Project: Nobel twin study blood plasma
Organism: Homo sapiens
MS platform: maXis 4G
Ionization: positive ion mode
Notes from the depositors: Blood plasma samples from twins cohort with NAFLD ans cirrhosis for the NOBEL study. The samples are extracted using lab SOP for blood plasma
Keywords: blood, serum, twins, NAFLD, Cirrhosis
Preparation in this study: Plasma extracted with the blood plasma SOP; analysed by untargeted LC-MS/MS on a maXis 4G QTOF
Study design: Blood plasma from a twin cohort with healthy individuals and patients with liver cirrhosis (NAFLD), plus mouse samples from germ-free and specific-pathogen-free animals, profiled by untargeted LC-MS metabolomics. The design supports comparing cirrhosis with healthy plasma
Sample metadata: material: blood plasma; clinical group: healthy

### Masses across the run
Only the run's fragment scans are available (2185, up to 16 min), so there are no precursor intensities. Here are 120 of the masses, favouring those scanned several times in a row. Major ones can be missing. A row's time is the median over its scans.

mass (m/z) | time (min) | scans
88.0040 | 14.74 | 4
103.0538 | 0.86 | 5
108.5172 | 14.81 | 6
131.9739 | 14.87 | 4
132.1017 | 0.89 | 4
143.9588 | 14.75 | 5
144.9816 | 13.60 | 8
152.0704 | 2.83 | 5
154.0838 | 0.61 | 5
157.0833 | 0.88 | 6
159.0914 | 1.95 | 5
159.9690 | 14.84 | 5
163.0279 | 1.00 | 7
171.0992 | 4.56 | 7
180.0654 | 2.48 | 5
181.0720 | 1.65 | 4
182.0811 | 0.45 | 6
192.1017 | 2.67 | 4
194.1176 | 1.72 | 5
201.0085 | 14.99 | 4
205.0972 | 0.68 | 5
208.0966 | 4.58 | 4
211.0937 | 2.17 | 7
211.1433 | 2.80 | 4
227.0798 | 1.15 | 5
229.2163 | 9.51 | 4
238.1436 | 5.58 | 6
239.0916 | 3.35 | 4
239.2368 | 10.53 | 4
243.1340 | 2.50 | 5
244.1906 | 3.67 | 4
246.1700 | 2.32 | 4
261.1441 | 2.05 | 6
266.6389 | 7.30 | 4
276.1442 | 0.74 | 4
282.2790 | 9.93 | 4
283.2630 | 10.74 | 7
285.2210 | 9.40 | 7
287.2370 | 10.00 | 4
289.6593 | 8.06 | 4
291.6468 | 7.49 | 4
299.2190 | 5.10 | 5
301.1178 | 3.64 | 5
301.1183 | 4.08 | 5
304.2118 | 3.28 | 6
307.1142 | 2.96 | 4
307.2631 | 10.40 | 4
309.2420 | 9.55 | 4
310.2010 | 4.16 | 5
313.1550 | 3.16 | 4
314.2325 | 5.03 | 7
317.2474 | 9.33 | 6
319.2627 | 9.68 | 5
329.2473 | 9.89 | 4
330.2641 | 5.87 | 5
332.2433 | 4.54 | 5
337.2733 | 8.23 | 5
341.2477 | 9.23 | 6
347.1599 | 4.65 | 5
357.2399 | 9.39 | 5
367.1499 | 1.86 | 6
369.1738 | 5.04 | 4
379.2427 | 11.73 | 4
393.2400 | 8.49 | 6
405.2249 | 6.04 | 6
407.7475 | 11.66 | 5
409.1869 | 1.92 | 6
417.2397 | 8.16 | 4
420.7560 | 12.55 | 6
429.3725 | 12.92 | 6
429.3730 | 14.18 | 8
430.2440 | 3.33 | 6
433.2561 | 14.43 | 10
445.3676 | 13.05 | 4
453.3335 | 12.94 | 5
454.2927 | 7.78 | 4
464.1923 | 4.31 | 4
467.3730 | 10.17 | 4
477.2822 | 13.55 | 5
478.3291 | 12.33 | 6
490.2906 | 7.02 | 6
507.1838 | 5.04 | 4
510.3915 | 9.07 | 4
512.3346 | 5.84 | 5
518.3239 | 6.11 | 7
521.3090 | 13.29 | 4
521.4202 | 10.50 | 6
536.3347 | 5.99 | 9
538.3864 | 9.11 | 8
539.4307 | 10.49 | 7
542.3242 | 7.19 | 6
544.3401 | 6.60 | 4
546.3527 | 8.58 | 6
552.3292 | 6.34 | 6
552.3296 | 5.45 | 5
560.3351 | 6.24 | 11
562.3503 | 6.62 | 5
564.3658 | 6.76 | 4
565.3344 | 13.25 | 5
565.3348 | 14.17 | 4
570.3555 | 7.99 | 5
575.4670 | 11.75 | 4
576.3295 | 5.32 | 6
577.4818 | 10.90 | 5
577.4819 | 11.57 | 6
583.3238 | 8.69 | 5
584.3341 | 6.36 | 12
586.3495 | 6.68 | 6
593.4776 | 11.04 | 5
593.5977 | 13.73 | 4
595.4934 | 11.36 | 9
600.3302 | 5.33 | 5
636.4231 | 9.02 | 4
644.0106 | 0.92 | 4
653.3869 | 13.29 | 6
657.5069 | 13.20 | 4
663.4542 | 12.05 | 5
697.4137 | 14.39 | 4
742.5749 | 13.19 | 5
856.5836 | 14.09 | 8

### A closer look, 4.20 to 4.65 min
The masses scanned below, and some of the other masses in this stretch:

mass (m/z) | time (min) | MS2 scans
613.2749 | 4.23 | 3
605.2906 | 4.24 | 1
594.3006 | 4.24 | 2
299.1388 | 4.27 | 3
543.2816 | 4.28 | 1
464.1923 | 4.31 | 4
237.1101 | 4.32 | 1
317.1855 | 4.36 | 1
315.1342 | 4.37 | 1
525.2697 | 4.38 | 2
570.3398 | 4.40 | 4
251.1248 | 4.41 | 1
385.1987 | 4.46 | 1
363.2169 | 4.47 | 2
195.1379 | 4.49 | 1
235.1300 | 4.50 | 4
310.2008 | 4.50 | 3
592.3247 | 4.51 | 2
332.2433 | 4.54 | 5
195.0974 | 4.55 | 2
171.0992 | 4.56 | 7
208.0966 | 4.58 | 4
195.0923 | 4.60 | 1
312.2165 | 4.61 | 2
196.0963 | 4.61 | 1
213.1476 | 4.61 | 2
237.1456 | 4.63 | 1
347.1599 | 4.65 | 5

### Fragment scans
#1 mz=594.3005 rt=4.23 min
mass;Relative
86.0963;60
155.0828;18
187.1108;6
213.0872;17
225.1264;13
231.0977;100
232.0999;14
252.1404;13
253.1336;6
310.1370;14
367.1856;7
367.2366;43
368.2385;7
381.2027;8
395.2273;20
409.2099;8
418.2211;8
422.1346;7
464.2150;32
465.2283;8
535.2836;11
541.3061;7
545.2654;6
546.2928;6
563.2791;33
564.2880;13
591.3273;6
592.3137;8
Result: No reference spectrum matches. No formula scored well. Precursor loses CH2O to 564.2880. By mass alone: 86.0963 C5H12N+.

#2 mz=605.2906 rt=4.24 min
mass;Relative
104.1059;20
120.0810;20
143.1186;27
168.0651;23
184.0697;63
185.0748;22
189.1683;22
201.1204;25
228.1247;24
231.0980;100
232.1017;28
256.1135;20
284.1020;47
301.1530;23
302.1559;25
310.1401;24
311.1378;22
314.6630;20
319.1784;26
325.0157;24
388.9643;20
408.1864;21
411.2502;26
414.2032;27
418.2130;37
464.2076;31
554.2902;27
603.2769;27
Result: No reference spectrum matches. No formula scored well. By mass alone: 168.0651 C8H10NO3+, 120.0810 C8H10N+.

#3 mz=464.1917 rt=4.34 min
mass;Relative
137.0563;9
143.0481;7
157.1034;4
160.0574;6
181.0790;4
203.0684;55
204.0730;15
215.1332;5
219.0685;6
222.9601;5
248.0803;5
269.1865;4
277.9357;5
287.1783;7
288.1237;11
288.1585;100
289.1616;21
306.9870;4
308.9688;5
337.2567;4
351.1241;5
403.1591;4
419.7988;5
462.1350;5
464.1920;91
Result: Tentative composition C23H30NO9+. A better scan would help confirm this.

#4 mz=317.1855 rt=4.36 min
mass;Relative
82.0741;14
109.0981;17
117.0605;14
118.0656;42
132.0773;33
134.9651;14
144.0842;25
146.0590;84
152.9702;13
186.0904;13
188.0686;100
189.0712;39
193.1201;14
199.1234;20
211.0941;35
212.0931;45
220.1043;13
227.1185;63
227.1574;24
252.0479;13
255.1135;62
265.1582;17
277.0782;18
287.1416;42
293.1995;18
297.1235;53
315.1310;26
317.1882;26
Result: Tentative composition C18H25N2O3+. A better scan would help confirm this.

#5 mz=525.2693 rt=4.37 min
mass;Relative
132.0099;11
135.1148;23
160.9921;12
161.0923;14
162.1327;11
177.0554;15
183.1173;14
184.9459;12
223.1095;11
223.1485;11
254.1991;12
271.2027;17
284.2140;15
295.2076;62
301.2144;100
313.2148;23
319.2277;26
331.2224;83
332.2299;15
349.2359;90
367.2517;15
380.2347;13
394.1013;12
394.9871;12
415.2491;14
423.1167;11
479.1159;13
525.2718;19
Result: Tentative composition C27H41O10+.

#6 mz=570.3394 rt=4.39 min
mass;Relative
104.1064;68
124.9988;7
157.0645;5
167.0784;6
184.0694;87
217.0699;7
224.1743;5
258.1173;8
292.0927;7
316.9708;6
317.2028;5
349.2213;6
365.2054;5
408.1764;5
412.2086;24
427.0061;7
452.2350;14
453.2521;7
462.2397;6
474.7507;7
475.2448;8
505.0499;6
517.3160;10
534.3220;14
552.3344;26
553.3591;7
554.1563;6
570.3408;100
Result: Ion formula C26H53NO10P+; adduct and structure open. A better scan would help confirm this.

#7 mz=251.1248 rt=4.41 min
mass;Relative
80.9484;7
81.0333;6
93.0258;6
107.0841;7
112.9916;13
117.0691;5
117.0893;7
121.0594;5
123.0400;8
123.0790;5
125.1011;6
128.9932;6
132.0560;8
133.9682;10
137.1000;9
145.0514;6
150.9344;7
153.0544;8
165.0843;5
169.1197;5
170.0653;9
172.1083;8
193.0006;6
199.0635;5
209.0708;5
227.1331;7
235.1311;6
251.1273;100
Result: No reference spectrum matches. No formula scored well. By mass alone: 81.0333 C5H5O+.

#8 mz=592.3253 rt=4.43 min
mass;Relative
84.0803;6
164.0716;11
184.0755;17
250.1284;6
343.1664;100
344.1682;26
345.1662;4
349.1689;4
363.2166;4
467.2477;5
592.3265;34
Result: Tentative composition C28H51NO10P+. A better scan would help confirm this. Confidence 0.70.
Peaks: 84.0803 = C5H10N+ | 250.1284 = C10H20NO6+ | 343.1664 = C17H28O5P+ | 345.1662 = C13H30O8P+ | 363.2166 = C21H31O5+ | 592.3265 = C28H51NO10P+ (precursor)
Possible structures for C28H50NO10P [M+H]+ (probability): 2-(prostaglandin E2)-glycero-3-phosphocholine, CCCCCC(O)C=CC1C(O)CC(=O)C1CC=CCCCC(=O)OC(CO)COP(=O)([O-])OCC[N+](C)(C)C 0.22 | 2-(prostaglandin H2)-glycero-3-phosphocholine, CCCCCC(O)C=CC1C2CC(OO2)C1CC=CCCCC(=O)OC(CO)COP(=O)([O-])OCC[N+](C)(C)C 0.22 | something else 0.56

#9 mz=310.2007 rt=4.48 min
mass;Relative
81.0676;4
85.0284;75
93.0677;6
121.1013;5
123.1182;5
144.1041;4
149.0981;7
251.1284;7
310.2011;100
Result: Ion formula C17H28NO4+; adduct and structure open. A better scan would help confirm this. Confidence 0.95.
Peaks: 85.0284 = C4H5O2+ | 121.1013 = C9H13+ | 310.2011 = C17H28NO4+ (precursor)

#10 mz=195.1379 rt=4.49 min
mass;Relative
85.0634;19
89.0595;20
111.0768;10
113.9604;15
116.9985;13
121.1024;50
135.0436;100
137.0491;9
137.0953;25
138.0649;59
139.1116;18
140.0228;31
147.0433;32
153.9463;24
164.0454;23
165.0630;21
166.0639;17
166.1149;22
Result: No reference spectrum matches. No formula scored well. By mass alone: 139.1116 C9H15O+, 137.0953 C9H13O+, 89.0595 C4H9O2+.

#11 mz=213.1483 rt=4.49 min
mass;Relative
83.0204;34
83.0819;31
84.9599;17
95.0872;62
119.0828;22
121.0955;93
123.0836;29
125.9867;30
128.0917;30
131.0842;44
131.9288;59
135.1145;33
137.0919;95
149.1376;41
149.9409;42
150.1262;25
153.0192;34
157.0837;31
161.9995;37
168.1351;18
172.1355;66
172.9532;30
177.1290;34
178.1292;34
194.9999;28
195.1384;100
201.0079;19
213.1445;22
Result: Ion formula C12H21O3+; adduct and structure open. Some main peaks are unassigned, so the spectrum may be mixed.

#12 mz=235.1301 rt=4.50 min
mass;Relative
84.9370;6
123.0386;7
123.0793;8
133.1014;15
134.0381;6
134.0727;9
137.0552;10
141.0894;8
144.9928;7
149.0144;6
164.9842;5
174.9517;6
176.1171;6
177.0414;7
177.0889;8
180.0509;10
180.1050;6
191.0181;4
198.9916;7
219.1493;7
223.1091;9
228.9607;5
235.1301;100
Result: Ion formula C12H20NaO3+; adduct and structure open. This ion alone may not settle the call.

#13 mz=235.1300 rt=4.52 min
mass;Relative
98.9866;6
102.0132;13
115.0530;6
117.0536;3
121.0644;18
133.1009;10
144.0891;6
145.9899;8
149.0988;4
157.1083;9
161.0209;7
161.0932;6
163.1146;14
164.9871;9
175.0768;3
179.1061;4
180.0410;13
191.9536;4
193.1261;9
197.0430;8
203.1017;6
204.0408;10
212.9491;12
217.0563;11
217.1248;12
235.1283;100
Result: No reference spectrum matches. No formula scored well. By mass alone: 157.1083 C6H13N4O+.

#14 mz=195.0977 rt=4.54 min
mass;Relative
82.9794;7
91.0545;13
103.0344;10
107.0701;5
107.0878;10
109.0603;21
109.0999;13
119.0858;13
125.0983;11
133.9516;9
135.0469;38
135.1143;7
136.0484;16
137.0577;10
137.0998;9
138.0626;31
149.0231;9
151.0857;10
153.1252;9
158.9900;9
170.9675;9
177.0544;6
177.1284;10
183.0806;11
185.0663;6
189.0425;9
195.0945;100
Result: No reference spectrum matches. No formula scored well. By mass alone: 151.0857 C8H11N2O+, 107.0701 C4H11O3+.

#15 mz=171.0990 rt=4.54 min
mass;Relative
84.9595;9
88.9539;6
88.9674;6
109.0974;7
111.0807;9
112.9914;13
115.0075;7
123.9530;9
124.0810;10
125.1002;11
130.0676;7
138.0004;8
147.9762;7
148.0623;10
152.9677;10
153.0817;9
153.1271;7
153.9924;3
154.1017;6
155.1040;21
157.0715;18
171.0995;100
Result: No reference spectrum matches. No formula scored well.

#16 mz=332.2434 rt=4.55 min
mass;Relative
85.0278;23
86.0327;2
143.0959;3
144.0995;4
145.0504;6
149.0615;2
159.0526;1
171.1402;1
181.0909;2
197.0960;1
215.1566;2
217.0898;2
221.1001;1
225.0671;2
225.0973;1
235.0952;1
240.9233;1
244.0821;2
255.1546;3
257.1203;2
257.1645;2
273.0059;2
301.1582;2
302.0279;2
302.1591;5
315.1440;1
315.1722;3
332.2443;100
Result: Ion formula C17H34NO5+; adduct and structure open. A better scan would help confirm this. Confidence 0.96.
Peaks: 85.0278 = C4H5O2+ | 332.2443 = C17H34NO5+ (precursor)

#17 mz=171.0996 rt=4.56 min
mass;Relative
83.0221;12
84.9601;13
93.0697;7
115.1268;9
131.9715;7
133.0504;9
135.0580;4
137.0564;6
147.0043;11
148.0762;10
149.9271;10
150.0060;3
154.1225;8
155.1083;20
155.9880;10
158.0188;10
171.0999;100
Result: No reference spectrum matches. No formula scored well. By mass alone: 93.0697 C7H9+.

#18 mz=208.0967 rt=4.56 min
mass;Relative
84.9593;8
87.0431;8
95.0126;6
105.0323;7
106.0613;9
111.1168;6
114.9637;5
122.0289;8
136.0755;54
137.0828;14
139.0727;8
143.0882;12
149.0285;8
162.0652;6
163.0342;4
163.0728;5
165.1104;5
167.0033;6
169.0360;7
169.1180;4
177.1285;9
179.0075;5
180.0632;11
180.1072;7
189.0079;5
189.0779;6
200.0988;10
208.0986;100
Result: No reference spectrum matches. Formula candidates: C11H14NO3+ 0.10. By mass alone: 136.0755 C8H10NO+, 95.0126 C5H3O2+.

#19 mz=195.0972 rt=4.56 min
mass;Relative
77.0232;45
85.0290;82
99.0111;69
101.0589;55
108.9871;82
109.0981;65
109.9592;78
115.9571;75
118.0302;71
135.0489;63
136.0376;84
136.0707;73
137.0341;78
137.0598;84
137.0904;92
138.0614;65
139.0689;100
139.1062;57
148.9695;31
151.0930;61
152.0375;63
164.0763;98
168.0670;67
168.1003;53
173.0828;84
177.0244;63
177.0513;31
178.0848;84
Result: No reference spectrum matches. No formula scored well. By mass alone: 77.0232 C2H5O3+.

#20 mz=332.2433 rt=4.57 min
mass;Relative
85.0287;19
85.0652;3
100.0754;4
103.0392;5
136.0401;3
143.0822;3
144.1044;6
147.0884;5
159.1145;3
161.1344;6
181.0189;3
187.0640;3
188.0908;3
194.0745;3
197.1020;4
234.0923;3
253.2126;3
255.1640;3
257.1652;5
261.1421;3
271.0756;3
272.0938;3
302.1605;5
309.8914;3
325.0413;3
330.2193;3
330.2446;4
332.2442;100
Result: Ion formula C17H34NO5+; adduct and structure open. A better scan would help confirm this.

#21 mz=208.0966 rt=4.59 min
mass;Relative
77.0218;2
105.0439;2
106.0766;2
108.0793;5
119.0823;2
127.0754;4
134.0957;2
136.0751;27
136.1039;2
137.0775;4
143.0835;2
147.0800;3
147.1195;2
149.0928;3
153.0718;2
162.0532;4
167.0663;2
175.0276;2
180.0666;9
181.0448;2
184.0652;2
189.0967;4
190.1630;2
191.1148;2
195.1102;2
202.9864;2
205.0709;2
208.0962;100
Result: Ion C11H14NO3+, likely [M+H]+ of C11H13NO3; structure open. Confidence 0.76.
Peaks: 127.0754 = C7H11O2+ loss of C4H3NO | 134.0957 = C9H12N+ loss of C2H2O3 | 136.0751 = C8H10NO+ loss of C3H4O2 | 147.0800 = C10H11O+ loss of CH3NO2 | 208.0962 = C11H14NO3+ (precursor)
Possible structures for C11H13NO3 [M+H]+ (probability): ethyl 4-acetamidobenzoate, CCOC(=O)c1ccc(NC(C)=O)cc1 0.13 | something else 0.87

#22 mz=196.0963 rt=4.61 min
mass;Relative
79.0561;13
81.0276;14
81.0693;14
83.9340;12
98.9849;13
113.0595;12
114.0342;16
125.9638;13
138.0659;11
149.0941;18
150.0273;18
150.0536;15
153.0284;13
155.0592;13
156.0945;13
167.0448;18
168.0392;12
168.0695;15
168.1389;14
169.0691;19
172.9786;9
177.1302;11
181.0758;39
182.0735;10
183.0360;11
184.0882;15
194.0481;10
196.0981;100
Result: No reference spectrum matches. No formula scored well. Precursor loses C2H6O to 150.0536. By mass alone: 138.0659 C6H8N3O+, 113.0595 C6H9O2+, 81.0693 C6H9+.

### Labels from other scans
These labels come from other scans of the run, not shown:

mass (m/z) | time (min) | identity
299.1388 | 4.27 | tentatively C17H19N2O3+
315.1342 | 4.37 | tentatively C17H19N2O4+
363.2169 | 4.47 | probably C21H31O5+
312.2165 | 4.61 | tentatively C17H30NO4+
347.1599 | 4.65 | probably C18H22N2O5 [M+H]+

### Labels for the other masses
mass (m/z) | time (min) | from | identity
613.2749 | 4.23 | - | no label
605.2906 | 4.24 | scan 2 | no label
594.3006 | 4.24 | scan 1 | no label
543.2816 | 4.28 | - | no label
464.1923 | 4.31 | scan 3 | tentatively C23H30NO9+
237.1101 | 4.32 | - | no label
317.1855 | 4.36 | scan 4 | tentatively C18H25N2O3+
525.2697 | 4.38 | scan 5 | tentatively C27H41O10+
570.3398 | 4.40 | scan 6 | probably C26H53NO10P+
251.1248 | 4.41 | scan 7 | no label
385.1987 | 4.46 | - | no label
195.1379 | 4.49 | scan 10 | no label
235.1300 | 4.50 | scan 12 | probably C12H20NaO3+
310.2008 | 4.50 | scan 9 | probably C17H28NO4+
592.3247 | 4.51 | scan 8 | tentatively C28H51NO10P+
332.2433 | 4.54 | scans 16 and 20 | probably C17H34NO5+
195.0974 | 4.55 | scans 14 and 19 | no label
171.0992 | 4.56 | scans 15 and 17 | no label
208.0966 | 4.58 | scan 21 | probably C11H13NO3 [M+H]+
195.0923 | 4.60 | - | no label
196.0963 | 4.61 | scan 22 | no label
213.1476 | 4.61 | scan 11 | probably C12H21O3+ (the spectrum may be mixed)
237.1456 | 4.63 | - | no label